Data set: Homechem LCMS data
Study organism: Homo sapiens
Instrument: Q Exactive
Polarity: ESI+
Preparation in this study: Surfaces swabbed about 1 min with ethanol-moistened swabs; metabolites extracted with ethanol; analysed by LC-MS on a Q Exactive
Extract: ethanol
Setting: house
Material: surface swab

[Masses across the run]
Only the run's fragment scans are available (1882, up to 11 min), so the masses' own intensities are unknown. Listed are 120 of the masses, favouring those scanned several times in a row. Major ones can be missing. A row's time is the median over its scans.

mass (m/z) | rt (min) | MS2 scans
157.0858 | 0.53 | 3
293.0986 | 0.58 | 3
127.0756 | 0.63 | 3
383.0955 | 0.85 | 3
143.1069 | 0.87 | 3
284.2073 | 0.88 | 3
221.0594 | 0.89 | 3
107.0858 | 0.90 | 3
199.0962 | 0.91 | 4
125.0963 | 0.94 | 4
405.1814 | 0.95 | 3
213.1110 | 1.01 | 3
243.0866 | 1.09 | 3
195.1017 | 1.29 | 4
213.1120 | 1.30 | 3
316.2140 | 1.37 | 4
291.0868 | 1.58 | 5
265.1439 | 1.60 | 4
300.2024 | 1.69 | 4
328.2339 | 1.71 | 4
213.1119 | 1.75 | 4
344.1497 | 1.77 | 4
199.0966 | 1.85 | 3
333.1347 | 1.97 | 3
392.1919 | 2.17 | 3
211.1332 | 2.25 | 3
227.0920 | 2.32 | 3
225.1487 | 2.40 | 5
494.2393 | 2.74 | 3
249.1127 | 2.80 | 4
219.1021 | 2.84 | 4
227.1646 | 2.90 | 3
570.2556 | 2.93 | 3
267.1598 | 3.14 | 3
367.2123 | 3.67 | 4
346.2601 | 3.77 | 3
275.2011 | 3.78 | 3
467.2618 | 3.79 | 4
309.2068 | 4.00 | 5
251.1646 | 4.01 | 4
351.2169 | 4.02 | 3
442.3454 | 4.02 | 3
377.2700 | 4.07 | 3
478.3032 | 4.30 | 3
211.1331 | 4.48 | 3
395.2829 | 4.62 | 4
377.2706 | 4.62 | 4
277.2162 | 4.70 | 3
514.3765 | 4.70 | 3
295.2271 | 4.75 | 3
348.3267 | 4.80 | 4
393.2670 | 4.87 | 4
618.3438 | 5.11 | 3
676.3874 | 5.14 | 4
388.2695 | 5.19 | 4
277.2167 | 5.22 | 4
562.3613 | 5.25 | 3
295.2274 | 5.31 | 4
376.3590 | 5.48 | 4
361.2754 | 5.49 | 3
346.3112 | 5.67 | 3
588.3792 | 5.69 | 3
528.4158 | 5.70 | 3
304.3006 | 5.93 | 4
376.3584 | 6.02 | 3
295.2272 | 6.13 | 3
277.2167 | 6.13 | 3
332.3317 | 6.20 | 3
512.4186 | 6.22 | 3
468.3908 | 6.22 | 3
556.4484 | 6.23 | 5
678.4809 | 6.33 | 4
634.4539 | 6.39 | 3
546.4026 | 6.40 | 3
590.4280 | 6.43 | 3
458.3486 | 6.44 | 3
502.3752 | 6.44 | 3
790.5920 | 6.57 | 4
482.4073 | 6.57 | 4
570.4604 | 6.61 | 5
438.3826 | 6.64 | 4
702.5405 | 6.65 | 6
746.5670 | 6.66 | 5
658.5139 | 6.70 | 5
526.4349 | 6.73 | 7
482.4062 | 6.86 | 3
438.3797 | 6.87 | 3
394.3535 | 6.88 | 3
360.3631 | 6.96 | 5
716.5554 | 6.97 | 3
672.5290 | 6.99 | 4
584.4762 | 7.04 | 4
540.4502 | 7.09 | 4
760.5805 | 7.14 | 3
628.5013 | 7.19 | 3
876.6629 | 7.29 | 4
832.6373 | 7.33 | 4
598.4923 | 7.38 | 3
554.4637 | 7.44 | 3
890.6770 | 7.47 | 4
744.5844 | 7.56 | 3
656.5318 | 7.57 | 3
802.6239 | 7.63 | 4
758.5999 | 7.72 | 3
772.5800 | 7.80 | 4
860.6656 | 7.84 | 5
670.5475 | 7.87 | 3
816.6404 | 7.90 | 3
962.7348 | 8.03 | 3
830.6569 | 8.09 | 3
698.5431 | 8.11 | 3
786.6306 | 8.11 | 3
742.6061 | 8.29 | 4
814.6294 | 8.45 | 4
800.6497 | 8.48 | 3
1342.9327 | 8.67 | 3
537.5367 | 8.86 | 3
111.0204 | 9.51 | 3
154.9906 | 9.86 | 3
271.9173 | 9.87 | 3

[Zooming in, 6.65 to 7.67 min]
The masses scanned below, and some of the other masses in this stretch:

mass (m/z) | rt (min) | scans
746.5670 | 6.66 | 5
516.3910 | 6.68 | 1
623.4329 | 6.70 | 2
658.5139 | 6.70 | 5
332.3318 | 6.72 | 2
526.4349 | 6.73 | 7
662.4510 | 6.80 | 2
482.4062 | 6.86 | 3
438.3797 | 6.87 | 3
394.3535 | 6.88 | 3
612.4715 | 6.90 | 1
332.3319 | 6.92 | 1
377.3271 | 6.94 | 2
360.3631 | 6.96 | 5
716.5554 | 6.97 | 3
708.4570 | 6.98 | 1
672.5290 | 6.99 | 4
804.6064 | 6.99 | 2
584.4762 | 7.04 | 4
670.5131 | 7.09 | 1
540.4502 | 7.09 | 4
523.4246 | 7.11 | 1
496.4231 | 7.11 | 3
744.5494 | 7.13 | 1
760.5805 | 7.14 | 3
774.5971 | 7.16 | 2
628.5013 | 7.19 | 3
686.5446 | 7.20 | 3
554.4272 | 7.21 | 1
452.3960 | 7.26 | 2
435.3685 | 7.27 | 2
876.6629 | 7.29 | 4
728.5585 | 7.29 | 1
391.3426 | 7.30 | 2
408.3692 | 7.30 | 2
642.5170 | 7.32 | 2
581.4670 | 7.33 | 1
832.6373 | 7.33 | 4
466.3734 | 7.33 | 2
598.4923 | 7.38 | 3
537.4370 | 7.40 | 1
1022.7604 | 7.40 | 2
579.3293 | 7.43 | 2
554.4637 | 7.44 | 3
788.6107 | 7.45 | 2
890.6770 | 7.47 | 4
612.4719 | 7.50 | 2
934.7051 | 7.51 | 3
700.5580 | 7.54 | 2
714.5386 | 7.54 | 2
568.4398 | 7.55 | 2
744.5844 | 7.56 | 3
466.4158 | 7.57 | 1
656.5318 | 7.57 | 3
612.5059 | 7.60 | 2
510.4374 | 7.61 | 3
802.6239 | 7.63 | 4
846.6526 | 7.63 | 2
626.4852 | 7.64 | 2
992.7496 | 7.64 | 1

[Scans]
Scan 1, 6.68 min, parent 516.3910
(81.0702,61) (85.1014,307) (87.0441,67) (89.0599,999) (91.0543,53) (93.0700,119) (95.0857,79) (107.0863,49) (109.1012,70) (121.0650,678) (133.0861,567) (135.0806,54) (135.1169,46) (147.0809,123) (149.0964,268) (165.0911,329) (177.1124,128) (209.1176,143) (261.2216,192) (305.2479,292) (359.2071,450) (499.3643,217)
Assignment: Tentatively CCCCCCCCCCc1ccc(OCCOCCOCCOCCOCCOCCO)cc1 or a related isomer (C28H50O7, [M+NH4]+). Estimated probability 0.52.
Candidates for C28H50O7 [M+NH4]+, with the chance of each:
  CCCCCCCCCCc1ccc(OCCOCCOCCOCCOCCOCCO)cc1: 0.30
  CCCCCCCC(C)(C)c1ccc(OCCOCCOCCOCCOCCOCCO)cc1 (in silico): 0.03
  not listed: 0.67
Fragment ions:
  m/z 499.3643 C28H51O7+ (loss of NH3)
  m/z 359.2071 C18H31O7+
  m/z 261.2216 C18H29O+
  m/z 209.1176 C12H17O3+
  m/z 165.0911 C10H13O2+
  m/z 149.0964 C10H13O+
  m/z 147.0809 C10H11O+
  m/z 135.1169 C10H15+
  m/z 135.0806 C9H11O+
  m/z 121.0650 C8H9O+
  m/z 109.1012 C8H13+
  m/z 107.0863 C8H11+
  m/z 95.0857 C7H11+
  m/z 93.0700 C7H9+
  m/z 91.0543 C7H7+
  m/z 87.0441 C4H7O2+
  m/z 85.1014 C6H13+
  m/z 81.0702 C6H9+

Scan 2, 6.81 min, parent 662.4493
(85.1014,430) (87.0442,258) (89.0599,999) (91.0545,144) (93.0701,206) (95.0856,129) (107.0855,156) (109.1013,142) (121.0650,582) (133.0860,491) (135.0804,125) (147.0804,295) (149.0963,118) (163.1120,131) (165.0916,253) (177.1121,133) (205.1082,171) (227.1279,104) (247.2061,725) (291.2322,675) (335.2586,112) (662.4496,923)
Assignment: Tentatively CCCCCCCCCc1ccc(OCCOCCOCCOCCOCCOCCOCCOCCOCCC(=O)O)cc1 (C34H60O11, [M+NH4]+). Estimated probability 0.53.
Candidates for C34H60O11 [M+NH4]+, with the chance of each:
  CCCCCCCCCc1ccc(OCCOCCOCCOCCOCCOCCOCCOCCOCCC(=O)O)cc1: 0.53
  CCCCCCCCCc1ccc(OCCOCCOCCOCCOCCOCCOCCOCCOCC(=O)OC)cc1: 0.05
  CCCCCCCCc1ccc(OCCOCCOCCOCCOCCOCCOCCOCCOCCOCC=O)cc1: 0.03
  not listed: 0.39
Fragment ions:
  m/z 662.4496 C34H64NO11+ (precursor)
  m/z 335.2586 C21H35O3+
  m/z 291.2322 C19H31O2+
  m/z 247.2061 C17H27O+
  m/z 227.1279 C12H19O4+
  m/z 205.1082 C9H17O5+
  m/z 177.1121 C8H17O4+
  m/z 165.0916 C10H13O2+
  m/z 163.1120 C11H15O+
  m/z 149.0963 C10H13O+
  m/z 147.0804 C10H11O+
  m/z 135.0804 C9H11O+
  m/z 133.0860 C6H13O3+
  m/z 121.0650 C8H9O+
  m/z 109.1013 C8H13+
  m/z 107.0855 C8H11+
  m/z 95.0856 C7H11+
  m/z 93.0701 C7H9+
  m/z 91.0545 C7H7+
  m/z 89.0599 C4H9O2+
  m/z 87.0442 C4H7O2+
  m/z 85.1014 C6H13+

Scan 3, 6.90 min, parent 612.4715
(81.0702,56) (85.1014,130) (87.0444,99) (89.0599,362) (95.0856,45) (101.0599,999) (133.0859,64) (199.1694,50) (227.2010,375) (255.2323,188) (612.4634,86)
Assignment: Fragments with one fitting formula: 133.0859 C6H13O3+, 101.0599 C5H9O2+, 89.0599 C4H9O2+, 87.0444 C4H7O2+, 85.1014 C6H13+, 81.0702 C6H9+. Formula: undetermined. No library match.

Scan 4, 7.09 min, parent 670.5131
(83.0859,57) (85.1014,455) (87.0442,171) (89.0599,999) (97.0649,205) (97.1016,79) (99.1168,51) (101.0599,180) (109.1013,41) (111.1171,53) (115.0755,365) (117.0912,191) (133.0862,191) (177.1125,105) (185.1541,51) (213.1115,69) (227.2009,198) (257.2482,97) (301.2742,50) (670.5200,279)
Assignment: C34H72NO11+; most likely C34H68O11 as [M+NH4]+. No structure assigned. Estimated probability 0.80.
Candidates for C34H68O11 [M+NH4]+, with the chance of each:
  C=COCCOCCOCCOCCOCCOCCOCCOCCOCCOCCOCCCCCCCCCCCC: 0.22
  CCCCCCCCCCCCOCCOCCOCCOCCOCCOCCOCCOCCOCC1COC(C)(C)O1 (in silico): 0.03
  not listed: 0.75
Fragment ions:
  m/z 301.2742 C18H37O3+
  m/z 257.2482 C16H33O2+
  m/z 227.2009 C14H27O2+
  m/z 185.1541 C11H21O2+
  m/z 177.1125 C8H17O4+
  m/z 133.0862 C6H13O3+
  m/z 117.0912 C6H13O2+
  m/z 115.0755 C6H11O2+
  m/z 111.1171 C8H15+
  m/z 109.1013 C8H13+
  m/z 101.0599 C5H9O2+
  m/z 99.1168 C7H15+
  m/z 97.1016 C7H13+
  m/z 97.0649 C6H9O+
  m/z 89.0599 C4H9O2+
  m/z 87.0442 C4H7O2+
  m/z 85.1014 C6H13+
  m/z 83.0859 C6H11+

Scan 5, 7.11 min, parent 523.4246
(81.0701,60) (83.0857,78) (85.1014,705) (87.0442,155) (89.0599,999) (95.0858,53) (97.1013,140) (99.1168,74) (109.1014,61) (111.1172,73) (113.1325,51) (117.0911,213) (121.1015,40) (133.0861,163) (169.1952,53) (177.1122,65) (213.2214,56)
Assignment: Tentatively CCCCCCCCCCCCCCOCCOCCOCCOCCOCCOCCOCCO or a related isomer (C28H58O8, [M+H]+). Estimated probability 0.51.
Candidates for C28H58O8 [M+H]+, with the chance of each:
  CCCCCCCCCCCCCCOCCOCCOCCOCCOCCOCCOCCO: 0.07
  CCCCCCCCCCCCOCC(C)OCC(C)OCCOCCOCCOCCOCCO: 0.05
  not listed: 0.88
Fragment ions:
  m/z 213.2214 C14H29O+
  m/z 169.1952 C12H25+
  m/z 121.1015 C9H13+
  m/z 117.0911 C6H13O2+
  m/z 113.1325 C8H17+
  m/z 111.1172 C8H15+
  m/z 109.1014 C8H13+
  m/z 99.1168 C7H15+
  m/z 97.1013 C7H13+
  m/z 95.0858 C7H11+
  m/z 87.0442 C4H7O2+
  m/z 85.1014 C6H13+
  m/z 83.0857 C6H11+
  m/z 81.0701 C6H9+

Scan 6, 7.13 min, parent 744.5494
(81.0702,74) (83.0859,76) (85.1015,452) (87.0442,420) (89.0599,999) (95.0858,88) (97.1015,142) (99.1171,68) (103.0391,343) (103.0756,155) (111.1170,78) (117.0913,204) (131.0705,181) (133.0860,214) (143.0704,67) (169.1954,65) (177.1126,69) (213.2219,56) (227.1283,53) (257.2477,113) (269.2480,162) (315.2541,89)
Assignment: Ion formula probably C37H78NO13+. A better scan would help confirm this. Estimated probability 0.71.
Candidates for C37H74O13 [M+NH4]+, with the chance of each:
  CCCCCCCCCCCCCOCCOCCOCCOCCOCCOCCOCCOCCOCCOCCOCCOC(C)=O: 0.35
  not listed: 0.65
Fragment ions:
  m/z 315.2541 C18H35O4+
  m/z 269.2480 C17H33O2+
  m/z 257.2477 C16H33O2+
  m/z 227.1283 C12H19O4+
  m/z 213.2219 C14H29O+
  m/z 177.1126 C8H17O4+
  m/z 169.1954 C12H25+
  m/z 143.0704 C7H11O3+
  m/z 133.0860 C6H13O3+
  m/z 131.0705 C6H11O3+
  m/z 117.0913 C6H13O2+
  m/z 111.1170 C8H15+
  m/z 103.0756 C5H11O2+
  m/z 103.0391 C4H7O3+
  m/z 99.1171 C7H15+
  m/z 97.1015 C7H13+
  m/z 95.0858 C7H11+
  m/z 89.0599 C4H9O2+
  m/z 87.0442 C4H7O2+
  m/z 85.1015 C6H13+
  m/z 83.0859 C6H11+
  m/z 81.0702 C6H9+

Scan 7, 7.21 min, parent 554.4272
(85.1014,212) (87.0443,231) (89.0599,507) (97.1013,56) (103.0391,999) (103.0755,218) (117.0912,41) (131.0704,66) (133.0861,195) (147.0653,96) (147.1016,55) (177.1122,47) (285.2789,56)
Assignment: [M+NH4]+ of C28H56O9; probably CCCCCCCCCCCCCCOCCOCCOCCOCCOCCOCCOCC(=O)O or a near isomer. Estimated probability 0.72.
Fragment ions:
  m/z 285.2789 C18H37O2+
  m/z 177.1122 C8H17O4+
  m/z 147.1016 C7H15O3+
  m/z 147.0653 C6H11O4+
  m/z 133.0861 C6H13O3+
  m/z 131.0704 C6H11O3+
  m/z 117.0912 C6H13O2+
  m/z 103.0755 C5H11O2+
  m/z 103.0391 C4H7O3+
  m/z 97.1013 C7H13+
  m/z 89.0599 C4H9O2+
  m/z 87.0443 C4H7O2+
  m/z 85.1014 C6H13+

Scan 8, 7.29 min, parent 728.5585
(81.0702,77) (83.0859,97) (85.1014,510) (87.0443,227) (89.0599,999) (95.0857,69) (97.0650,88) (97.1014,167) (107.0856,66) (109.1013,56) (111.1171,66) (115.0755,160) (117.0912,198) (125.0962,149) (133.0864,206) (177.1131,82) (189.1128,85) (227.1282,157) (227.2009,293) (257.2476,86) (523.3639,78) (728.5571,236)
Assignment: Fragments with one fitting formula: 133.0864 C6H13O3+, 125.0962 C8H13O+, 117.0912 C6H13O2+, 115.0755 C6H11O2+, 111.1171 C8H15+, 109.1013 C8H13+, 107.0856 C8H11+, 97.1014 C7H13+, 97.0650 C6H9O+, 95.0857 C7H11+, 89.0599 C4H9O2+, 87.0443 C4H7O2+, 85.1014 C6H13+, 83.0859 C6H11+, 81.0702 C6H9+. Formula: undetermined. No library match.

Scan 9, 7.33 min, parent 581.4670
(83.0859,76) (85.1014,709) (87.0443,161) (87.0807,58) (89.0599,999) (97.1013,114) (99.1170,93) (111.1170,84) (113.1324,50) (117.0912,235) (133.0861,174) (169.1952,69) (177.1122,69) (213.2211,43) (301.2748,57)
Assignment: Ion formula probably C31H65O9+. Estimated probability 0.77.
Fragment ions:
  m/z 301.2748 C18H37O3+
  m/z 213.2211 C14H29O+
  m/z 169.1952 C12H25+
  m/z 117.0912 C6H13O2+
  m/z 113.1324 C8H17+
  m/z 111.1170 C8H15+
  m/z 99.1170 C7H15+
  m/z 97.1013 C7H13+
  m/z 87.0807 C5H11O+
  m/z 87.0443 C4H7O2+
  m/z 85.1014 C6H13+
  m/z 83.0859 C6H11+

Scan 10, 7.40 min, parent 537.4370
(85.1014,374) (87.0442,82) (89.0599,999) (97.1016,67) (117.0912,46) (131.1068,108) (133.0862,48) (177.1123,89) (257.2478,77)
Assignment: C29H61O8+; most likely C29H60O8 as [M+H]+. No structure assigned. Estimated probability 0.84. Class: Organooxygen compounds.
Candidates for C29H60O8 [M+H]+, with the chance of each:
  CCCCCCCCCCCCOCCOCCOCCOCCOCCOCCOCCOC(C)C: 0.11
  CCCCCCCCCCCCOCCOCCOCCOCCOCCCCCOCCOCCO: 0.10
  CCCCCCCCCCCCOCC(C)OCC(C)OCC(C)OCCOCCOCCOCCO: 0.04
  not listed: 0.75
Fragment ions:
  m/z 257.2478 C16H33O2+
  m/z 131.1068 C7H15O2+
  m/z 117.0912 C6H13O2+
  m/z 97.1016 C7H13+
  m/z 87.0442 C4H7O2+
  m/z 85.1014 C6H13+

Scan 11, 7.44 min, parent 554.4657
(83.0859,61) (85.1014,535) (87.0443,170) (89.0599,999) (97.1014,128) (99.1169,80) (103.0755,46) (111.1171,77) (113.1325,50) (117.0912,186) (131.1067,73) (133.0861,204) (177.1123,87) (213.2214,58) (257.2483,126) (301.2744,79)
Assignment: Elutes with scan 10, and together they fit one molecule, C29H60O8, as [M+H]+ there and [M+NH4]+ here. The ion is then C29H64NO8+.
Fragment ions:
  m/z 301.2744 C18H37O3+
  m/z 257.2483 C16H33O2+
  m/z 213.2214 C14H29O+
  m/z 131.1067 C7H15O2+
  m/z 117.0912 C6H13O2+
  m/z 113.1325 C8H17+
  m/z 111.1171 C8H15+
  m/z 103.0755 C5H11O2+
  m/z 99.1169 C7H15+
  m/z 97.1014 C7H13+
  m/z 87.0443 C4H7O2+
  m/z 85.1014 C6H13+
  m/z 83.0859 C6H11+

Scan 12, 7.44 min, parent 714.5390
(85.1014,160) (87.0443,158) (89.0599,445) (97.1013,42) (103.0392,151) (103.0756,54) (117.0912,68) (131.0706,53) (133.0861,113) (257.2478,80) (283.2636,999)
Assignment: C36H76NO12+; most likely C36H72O12 as [M+NH4]+. No structure assigned. A better scan would help confirm this. Estimated probability 0.71.
Candidates for C36H72O12 [M+NH4]+, with the chance of each:
  CCCCCCCCCCCCCCCCOCCOCCOCCOCCOCCOCCOCCOCCOCCOCC(=O)O: 0.33
  not listed: 0.67
Fragment ions:
  m/z 283.2636 C18H35O2+
  m/z 257.2478 C16H33O2+
  m/z 133.0861 C6H13O3+
  m/z 131.0706 C6H11O3+
  m/z 117.0912 C6H13O2+
  m/z 103.0756 C5H11O2+
  m/z 103.0392 C4H7O3+
  m/z 97.1013 C7H13+
  m/z 89.0599 C4H9O2+
  m/z 87.0443 C4H7O2+
  m/z 85.1014 C6H13+

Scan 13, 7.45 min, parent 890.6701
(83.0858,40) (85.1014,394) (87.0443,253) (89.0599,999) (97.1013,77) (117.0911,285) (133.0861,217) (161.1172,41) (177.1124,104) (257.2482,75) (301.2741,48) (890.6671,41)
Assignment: Fragments with one fitting formula: 133.0861 C6H13O3+, 117.0911 C6H13O2+, 97.1013 C7H13+, 89.0599 C4H9O2+, 87.0443 C4H7O2+, 85.1014 C6H13+. Formula: undetermined. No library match.

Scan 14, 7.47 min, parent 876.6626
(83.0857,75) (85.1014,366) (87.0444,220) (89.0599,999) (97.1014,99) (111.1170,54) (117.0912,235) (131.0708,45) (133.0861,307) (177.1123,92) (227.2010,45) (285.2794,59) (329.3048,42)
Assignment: Tentatively CCCCCCCCCCCCCCCCOCCOCCOCCOCCOCCOCCOCCOCCOCCOCCOCCOCCOCCOCCO or a related isomer (C44H90O15, [M+NH4]+). Estimated probability 0.52.
Candidates for C44H90O15 [M+NH4]+, with the chance of each:
  CCCCCCCCCCCCCCCCOCCOCCOCCOCCOCCOCCOCCOCCOCCOCCOCCOCCOCCOCCO: 0.43
  not listed: 0.57
Fragment ions:
  m/z 329.3048 C20H41O3+
  m/z 285.2794 C18H37O2+
  m/z 227.2010 C14H27O2+
  m/z 177.1123 C8H17O4+
  m/z 133.0861 C6H13O3+
  m/z 131.0708 C6H11O3+
  m/z 117.0912 C6H13O2+
  m/z 111.1170 C8H15+
  m/z 97.1014 C7H13+
  m/z 89.0599 C4H9O2+
  m/z 87.0444 C4H7O2+
  m/z 85.1014 C6H13+
  m/z 83.0857 C6H11+

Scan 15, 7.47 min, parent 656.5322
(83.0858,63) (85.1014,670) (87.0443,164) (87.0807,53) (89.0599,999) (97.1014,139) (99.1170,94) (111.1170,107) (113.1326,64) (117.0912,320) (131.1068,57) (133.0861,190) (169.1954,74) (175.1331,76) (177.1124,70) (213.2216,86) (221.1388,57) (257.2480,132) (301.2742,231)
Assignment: Tentatively CCCCCCCCCCCCCCCCOCCOCCOCCOCCOCCOCCOCCOCCOCCO or a related isomer (C34H70O10, [M+NH4]+). Estimated probability 0.52.
Fragment ions:
  m/z 301.2742 C18H37O3+
  m/z 257.2480 C16H33O2+
  m/z 213.2216 C14H29O+
  m/z 175.1331 C9H19O3+
  m/z 169.1954 C12H25+
  m/z 131.1068 C7H15O2+
  m/z 117.0912 C6H13O2+
  m/z 113.1326 C8H17+
  m/z 111.1170 C8H15+
  m/z 99.1170 C7H15+
  m/z 97.1014 C7H13+
  m/z 87.0807 C5H11O+
  m/z 87.0443 C4H7O2+
  m/z 85.1014 C6H13+
  m/z 83.0858 C6H11+

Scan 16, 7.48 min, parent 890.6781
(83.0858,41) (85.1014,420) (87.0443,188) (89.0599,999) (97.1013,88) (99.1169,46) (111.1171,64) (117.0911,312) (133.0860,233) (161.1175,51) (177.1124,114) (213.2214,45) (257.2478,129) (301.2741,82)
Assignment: Tentatively CCCCCCCCCCCCCCCCCOCCOCCOCCOCCOCCOCCOCCOCCOCCOCCOCCOCCOCCOCCO or a related isomer (C45H92O15, [M+NH4]+). Estimated probability 0.52.
Fragment ions:
  m/z 301.2741 C18H37O3+
  m/z 257.2478 C16H33O2+
  m/z 213.2214 C14H29O+
  m/z 177.1124 C8H17O4+
  m/z 161.1175 C8H17O3+
  m/z 133.0860 C6H13O3+
  m/z 117.0911 C6H13O2+
  m/z 111.1171 C8H15+
  m/z 99.1169 C7H15+
  m/z 97.1013 C7H13+
  m/z 89.0599 C4H9O2+
  m/z 87.0443 C4H7O2+
  m/z 85.1014 C6H13+
  m/z 83.0858 C6H11+

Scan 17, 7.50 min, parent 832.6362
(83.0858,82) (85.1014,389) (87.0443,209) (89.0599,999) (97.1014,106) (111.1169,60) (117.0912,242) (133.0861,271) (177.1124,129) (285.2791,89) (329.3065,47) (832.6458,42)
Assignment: Tentatively CCCCCCCCCCCCCCCCOCCOCCOCCOCCOCCOCCOCCOCCOCCOCCOCCOCCOCCO or a related isomer (C42H86O14, [M+NH4]+). Estimated probability 0.52. Class: Organooxygen compounds.
Fragment ions:
  m/z 832.6458 C42H90NO14+ (precursor)
  m/z 329.3065 C20H41O3+
  m/z 285.2791 C18H37O2+
  m/z 177.1124 C8H17O4+
  m/z 133.0861 C6H13O3+
  m/z 117.0912 C6H13O2+
  m/z 111.1169 C8H15+
  m/z 97.1014 C7H13+
  m/z 89.0599 C4H9O2+
  m/z 87.0443 C4H7O2+
  m/z 85.1014 C6H13+
  m/z 83.0858 C6H11+

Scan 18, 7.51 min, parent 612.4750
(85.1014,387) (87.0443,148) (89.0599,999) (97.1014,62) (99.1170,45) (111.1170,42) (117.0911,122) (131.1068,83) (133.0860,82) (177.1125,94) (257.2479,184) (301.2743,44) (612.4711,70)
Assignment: Fragments with one fitting formula: 133.0860 C6H13O3+, 131.1068 C7H15O2+, 117.0911 C6H13O2+, 97.1014 C7H13+, 89.0599 C4H9O2+, 87.0443 C4H7O2+, 85.1014 C6H13+. Formula candidates: C37H62N3O4+ 0.37. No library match.

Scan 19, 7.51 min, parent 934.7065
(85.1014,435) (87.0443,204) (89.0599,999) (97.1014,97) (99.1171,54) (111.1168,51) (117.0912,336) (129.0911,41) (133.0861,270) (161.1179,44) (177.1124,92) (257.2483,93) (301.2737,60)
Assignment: C47H100NO16+; most likely C47H96O16 as [M+NH4]+. No structure assigned. Estimated probability 0.81.
Fragment ions:
  m/z 301.2737 C18H37O3+
  m/z 257.2483 C16H33O2+
  m/z 177.1124 C8H17O4+
  m/z 161.1179 C8H17O3+
  m/z 133.0861 C6H13O3+
  m/z 129.0911 C7H13O2+
  m/z 117.0912 C6H13O2+
  m/z 111.1168 C8H15+
  m/z 99.1171 C7H15+
  m/z 97.1014 C7H13+
  m/z 89.0599 C4H9O2+
  m/z 87.0443 C4H7O2+
  m/z 85.1014 C6H13+

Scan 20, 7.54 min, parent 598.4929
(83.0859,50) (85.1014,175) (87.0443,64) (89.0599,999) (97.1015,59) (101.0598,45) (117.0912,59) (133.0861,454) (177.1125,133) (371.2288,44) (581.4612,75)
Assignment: Tentatively CCCCCCCCCCCCCCCOCCOCCOCCOCCOCCOCCOCCOCCO or a related isomer (C31H64O9, [M+NH4]+). Estimated probability 0.68.
Fragment ions:
  m/z 581.4612 C31H65O9+ (loss of NH3)
  m/z 371.2288 C16H35O9+
  m/z 117.0912 C6H13O2+
  m/z 101.0598 C5H9O2+
  m/z 97.1015 C7H13+
  m/z 87.0443 C4H7O2+
  m/z 85.1014 C6H13+
  m/z 83.0859 C6H11+

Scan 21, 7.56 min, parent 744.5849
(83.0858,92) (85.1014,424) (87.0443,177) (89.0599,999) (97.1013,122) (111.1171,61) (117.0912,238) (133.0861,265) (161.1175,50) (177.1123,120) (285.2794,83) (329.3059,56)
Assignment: Tentatively CCCCCCCCCCCCCCCCOCCOCCOCCOCCOCCOCCOCCOCCOCCOCCOCCO or a related isomer (C38H78O12, [M+NH4]+). Estimated probability 0.52.
Fragment ions:
  m/z 329.3059 C20H41O3+
  m/z 285.2794 C18H37O2+
  m/z 177.1123 C8H17O4+
  m/z 161.1175 C8H17O3+
  m/z 133.0861 C6H13O3+
  m/z 117.0912 C6H13O2+
  m/z 111.1171 C8H15+
  m/z 97.1013 C7H13+
  m/z 89.0599 C4H9O2+
  m/z 87.0443 C4H7O2+
  m/z 85.1014 C6H13+
  m/z 83.0858 C6H11+

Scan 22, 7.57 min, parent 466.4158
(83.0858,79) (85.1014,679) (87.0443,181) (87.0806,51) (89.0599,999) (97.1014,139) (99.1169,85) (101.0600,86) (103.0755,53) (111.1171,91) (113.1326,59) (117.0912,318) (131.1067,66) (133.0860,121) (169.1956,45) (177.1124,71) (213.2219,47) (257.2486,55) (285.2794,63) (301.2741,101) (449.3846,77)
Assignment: Fragments with one fitting formula: 133.0860 C6H13O3+, 131.1067 C7H15O2+, 117.0912 C6H13O2+, 113.1326 C8H17+, 111.1171 C8H15+, 103.0755 C5H11O2+, 101.0600 C5H9O2+, 99.1169 C7H15+, 97.1014 C7H13+, 89.0599 C4H9O2+, 87.0806 C5H11O+, 87.0443 C4H7O2+, 85.1014 C6H13+, 83.0858 C6H11+. Formula: undetermined. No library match.

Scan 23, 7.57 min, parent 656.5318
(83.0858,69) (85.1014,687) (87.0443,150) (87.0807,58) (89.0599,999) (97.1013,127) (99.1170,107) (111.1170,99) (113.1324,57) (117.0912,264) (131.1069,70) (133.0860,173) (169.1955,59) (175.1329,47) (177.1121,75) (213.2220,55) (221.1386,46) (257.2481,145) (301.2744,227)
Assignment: Tentatively CCCCCCCCCCCCCCCCOCCOCCOCCOCCOCCOCCOCCOCCOCCO or a related isomer (C34H70O10, [M+NH4]+). Estimated probability 0.52. Class: Organooxygen compounds.
Fragment ions:
  m/z 301.2744 C18H37O3+
  m/z 257.2481 C16H33O2+
  m/z 213.2220 C14H29O+
  m/z 175.1329 C9H19O3+
  m/z 169.1955 C12H25+
  m/z 131.1069 C7H15O2+
  m/z 117.0912 C6H13O2+
  m/z 113.1324 C8H17+
  m/z 111.1170 C8H15+
  m/z 99.1170 C7H15+
  m/z 97.1013 C7H13+
  m/z 87.0807 C5H11O+
  m/z 87.0443 C4H7O2+
  m/z 85.1014 C6H13+
  m/z 83.0858 C6H11+

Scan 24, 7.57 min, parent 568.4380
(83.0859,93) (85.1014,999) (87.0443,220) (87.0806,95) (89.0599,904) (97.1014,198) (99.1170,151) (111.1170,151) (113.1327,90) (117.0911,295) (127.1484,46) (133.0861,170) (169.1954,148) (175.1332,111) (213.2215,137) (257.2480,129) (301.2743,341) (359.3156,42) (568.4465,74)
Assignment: Fragments with one fitting formula: 169.1954 C12H25+, 133.0861 C6H13O3+, 117.0911 C6H13O2+, 113.1327 C8H17+, 111.1170 C8H15+, 99.1170 C7H15+, 97.1014 C7H13+, 89.0599 C4H9O2+, 87.0806 C5H11O+, 87.0443 C4H7O2+, 85.1014 C6H13+, 83.0859 C6H11+. Formula: undetermined. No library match.

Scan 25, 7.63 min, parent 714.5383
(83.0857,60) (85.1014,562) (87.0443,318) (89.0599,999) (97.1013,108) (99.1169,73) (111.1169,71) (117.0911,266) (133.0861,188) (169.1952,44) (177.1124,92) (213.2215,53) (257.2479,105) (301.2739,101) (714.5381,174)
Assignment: Ion formula probably C36H76NO12+. This ion alone may not settle the call. Estimated probability 0.52.
Fragment ions:
  m/z 714.5381 C36H76NO12+ (precursor)
  m/z 301.2739 C18H37O3+
  m/z 257.2479 C16H33O2+
  m/z 213.2215 C14H29O+
  m/z 177.1124 C8H17O4+
  m/z 169.1952 C12H25+
  m/z 133.0861 C6H13O3+
  m/z 117.0911 C6H13O2+
  m/z 111.1169 C8H15+
  m/z 99.1169 C7H15+
  m/z 97.1013 C7H13+
  m/z 89.0599 C4H9O2+
  m/z 87.0443 C4H7O2+
  m/z 85.1014 C6H13+
  m/z 83.0857 C6H11+

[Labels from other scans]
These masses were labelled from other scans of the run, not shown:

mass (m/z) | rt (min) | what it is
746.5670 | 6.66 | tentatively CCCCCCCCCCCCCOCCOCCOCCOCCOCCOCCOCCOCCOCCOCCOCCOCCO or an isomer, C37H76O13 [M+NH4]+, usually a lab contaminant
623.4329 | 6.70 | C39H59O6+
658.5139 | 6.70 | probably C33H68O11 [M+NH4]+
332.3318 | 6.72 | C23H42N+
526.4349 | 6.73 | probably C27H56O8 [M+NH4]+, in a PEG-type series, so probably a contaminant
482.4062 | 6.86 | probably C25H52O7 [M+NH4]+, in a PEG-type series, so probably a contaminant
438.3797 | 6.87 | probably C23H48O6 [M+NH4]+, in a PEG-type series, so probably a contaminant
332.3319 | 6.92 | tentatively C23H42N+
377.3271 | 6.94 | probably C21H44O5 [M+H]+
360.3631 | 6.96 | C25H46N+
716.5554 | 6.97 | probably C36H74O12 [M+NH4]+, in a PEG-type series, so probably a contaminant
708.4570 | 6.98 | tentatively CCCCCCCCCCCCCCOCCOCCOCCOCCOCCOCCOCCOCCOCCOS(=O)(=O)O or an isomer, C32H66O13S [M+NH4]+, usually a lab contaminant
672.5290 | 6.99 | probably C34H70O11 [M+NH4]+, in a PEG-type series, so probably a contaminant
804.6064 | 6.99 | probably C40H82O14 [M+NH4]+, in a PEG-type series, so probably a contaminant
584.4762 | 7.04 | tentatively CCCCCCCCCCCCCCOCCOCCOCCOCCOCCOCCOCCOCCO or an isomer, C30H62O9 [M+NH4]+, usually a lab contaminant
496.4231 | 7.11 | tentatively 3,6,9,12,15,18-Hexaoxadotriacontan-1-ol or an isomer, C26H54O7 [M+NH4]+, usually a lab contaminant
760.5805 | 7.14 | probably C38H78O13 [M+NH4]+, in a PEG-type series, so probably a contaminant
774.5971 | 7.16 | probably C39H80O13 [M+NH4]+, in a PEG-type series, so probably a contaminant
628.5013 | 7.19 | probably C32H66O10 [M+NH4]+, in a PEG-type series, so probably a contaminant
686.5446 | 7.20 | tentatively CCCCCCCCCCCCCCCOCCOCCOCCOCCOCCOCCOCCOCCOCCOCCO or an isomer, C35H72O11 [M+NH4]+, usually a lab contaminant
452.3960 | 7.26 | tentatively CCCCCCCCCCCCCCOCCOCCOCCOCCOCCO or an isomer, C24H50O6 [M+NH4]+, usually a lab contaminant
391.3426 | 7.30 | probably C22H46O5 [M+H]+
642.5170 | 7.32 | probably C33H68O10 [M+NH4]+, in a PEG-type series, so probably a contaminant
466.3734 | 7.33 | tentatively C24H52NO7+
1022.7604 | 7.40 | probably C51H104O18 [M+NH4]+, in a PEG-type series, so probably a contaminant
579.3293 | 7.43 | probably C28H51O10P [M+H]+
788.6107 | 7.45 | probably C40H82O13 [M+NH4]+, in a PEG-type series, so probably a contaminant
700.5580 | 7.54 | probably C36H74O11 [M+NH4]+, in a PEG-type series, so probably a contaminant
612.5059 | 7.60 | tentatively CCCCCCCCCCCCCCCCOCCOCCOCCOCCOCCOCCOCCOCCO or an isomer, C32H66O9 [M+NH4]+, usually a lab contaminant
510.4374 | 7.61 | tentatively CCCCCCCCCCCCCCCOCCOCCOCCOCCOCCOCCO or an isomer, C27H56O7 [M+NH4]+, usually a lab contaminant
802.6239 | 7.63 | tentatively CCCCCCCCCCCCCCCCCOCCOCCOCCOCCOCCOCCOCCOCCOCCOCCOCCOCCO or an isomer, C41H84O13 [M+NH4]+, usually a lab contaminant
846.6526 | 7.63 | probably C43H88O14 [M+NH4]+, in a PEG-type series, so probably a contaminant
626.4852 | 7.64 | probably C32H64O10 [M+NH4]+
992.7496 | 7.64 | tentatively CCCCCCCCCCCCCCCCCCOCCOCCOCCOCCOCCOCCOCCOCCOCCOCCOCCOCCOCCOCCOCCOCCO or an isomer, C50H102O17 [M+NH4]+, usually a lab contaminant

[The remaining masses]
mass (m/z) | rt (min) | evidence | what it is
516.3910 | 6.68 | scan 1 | tentatively CCCCCCCCCCc1ccc(OCCOCCOCCOCCOCCOCCO)cc1 or an isomer, C28H50O7 [M+NH4]+, usually a lab contaminant
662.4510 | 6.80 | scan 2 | tentatively CCCCCCCCCc1ccc(OCCOCCOCCOCCOCCOCCOCCOCCOCCC(=O)O)cc1, C34H60O11 [M+NH4]+, usually a lab contaminant
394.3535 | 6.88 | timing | probably [M+NH4]+ of the molecule that gives 377.3271 (C21H44O5)
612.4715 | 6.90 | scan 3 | not assigned
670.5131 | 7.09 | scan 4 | probably C34H68O11 [M+NH4]+
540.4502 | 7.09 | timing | probably [M+NH4]+ of the molecule that gives 523.4246 (tentatively CCCCCCCCCCCCCCOCCOCCOCCOCCOCCOCCOCCO or an isomer), usually a lab contaminant
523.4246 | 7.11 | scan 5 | tentatively CCCCCCCCCCCCCCOCCOCCOCCOCCOCCOCCOCCO or an isomer, C28H58O8 [M+H]+, usually a lab contaminant
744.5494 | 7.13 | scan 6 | tentatively C37H78NO13+
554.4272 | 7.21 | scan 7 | likely CCCCCCCCCCCCCCOCCOCCOCCOCCOCCOCCOCC(=O)O or an isomer, C28H56O9 [M+NH4]+, usually a lab contaminant
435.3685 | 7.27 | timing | probably [M+H]+ of the molecule that gives 452.3960 (tentatively CCCCCCCCCCCCCCOCCOCCOCCOCCOCCO or an isomer), usually a lab contaminant
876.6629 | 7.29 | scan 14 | tentatively CCCCCCCCCCCCCCCCOCCOCCOCCOCCOCCOCCOCCOCCOCCOCCOCCOCCOCCOCCO or an isomer, C44H90O15 [M+NH4]+, usually a lab contaminant
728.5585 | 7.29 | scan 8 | not assigned
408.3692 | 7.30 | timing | probably [M+NH4]+ of the molecule that gives 391.3426 (C22H46O5)
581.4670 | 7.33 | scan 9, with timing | probably [M+H]+ of the molecule that gives 598.4923 (tentatively CCCCCCCCCCCCCCCOCCOCCOCCOCCOCCOCCOCCOCCO or an isomer), usually a lab contaminant
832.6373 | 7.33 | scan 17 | tentatively CCCCCCCCCCCCCCCCOCCOCCOCCOCCOCCOCCOCCOCCOCCOCCOCCOCCOCCO or an isomer, C42H86O14 [M+NH4]+, usually a lab contaminant
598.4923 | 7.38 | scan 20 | tentatively CCCCCCCCCCCCCCCOCCOCCOCCOCCOCCOCCOCCOCCO or an isomer, C31H64O9 [M+NH4]+, usually a lab contaminant
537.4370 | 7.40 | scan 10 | probably C29H60O8 [M+H]+
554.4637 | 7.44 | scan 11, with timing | probably [M+NH4]+ of the molecule that gives 537.4370 (C29H60O8)
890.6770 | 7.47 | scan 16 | tentatively CCCCCCCCCCCCCCCCCOCCOCCOCCOCCOCCOCCOCCOCCOCCOCCOCCOCCOCCOCCO or an isomer, C45H92O15 [M+NH4]+, usually a lab contaminant
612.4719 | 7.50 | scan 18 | not assigned
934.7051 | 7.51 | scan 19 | probably C47H96O16 [M+NH4]+, in a PEG-type series, so probably a contaminant
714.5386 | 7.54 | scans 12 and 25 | probably C36H72O12 [M+NH4]+
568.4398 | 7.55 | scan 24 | not assigned
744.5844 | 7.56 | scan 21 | tentatively CCCCCCCCCCCCCCCCOCCOCCOCCOCCOCCOCCOCCOCCOCCOCCOCCO or an isomer, C38H78O12 [M+NH4]+, usually a lab contaminant
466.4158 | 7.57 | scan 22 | not assigned
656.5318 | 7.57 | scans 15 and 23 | tentatively CCCCCCCCCCCCCCCCOCCOCCOCCOCCOCCOCCOCCOCCOCCO or an isomer, C34H70O10 [M+NH4]+, usually a lab contaminant

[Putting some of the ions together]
- At 6.94 min, 2 masses probably come from one molecule, C21H44O5: 377.3271 [M+H]+ and 394.3535 [M+NH4]+.
- At 7.11 min, 2 masses probably come from one molecule, tentatively CCCCCCCCCCCCCCOCCOCCOCCOCCOCCOCCOCCO or an isomer (C28H58O8), usually a lab contaminant: 523.4246 [M+H]+ and 540.4502 [M+NH4]+.
- At 7.26 min, 2 masses probably come from one molecule, tentatively CCCCCCCCCCCCCCOCCOCCOCCOCCOCCO or an isomer (C24H50O6), usually a lab contaminant: 452.3960 [M+NH4]+ and 435.3685 [M+H]+.
- At 7.30 min, 2 masses probably come from one molecule, C22H46O5: 391.3426 [M+H]+ and 408.3692 [M+NH4]+.
- At 7.38 min, 2 masses probably come from one molecule, tentatively CCCCCCCCCCCCCCCOCCOCCOCCOCCOCCOCCOCCOCCO or an isomer (C31H64O9), usually a lab contaminant: 598.4923 [M+NH4]+ and 581.4670 [M+H]+.
- At 7.40 min, 2 masses probably come from one molecule, C29H60O8: 537.4370 [M+H]+ and 554.4637 [M+NH4]+.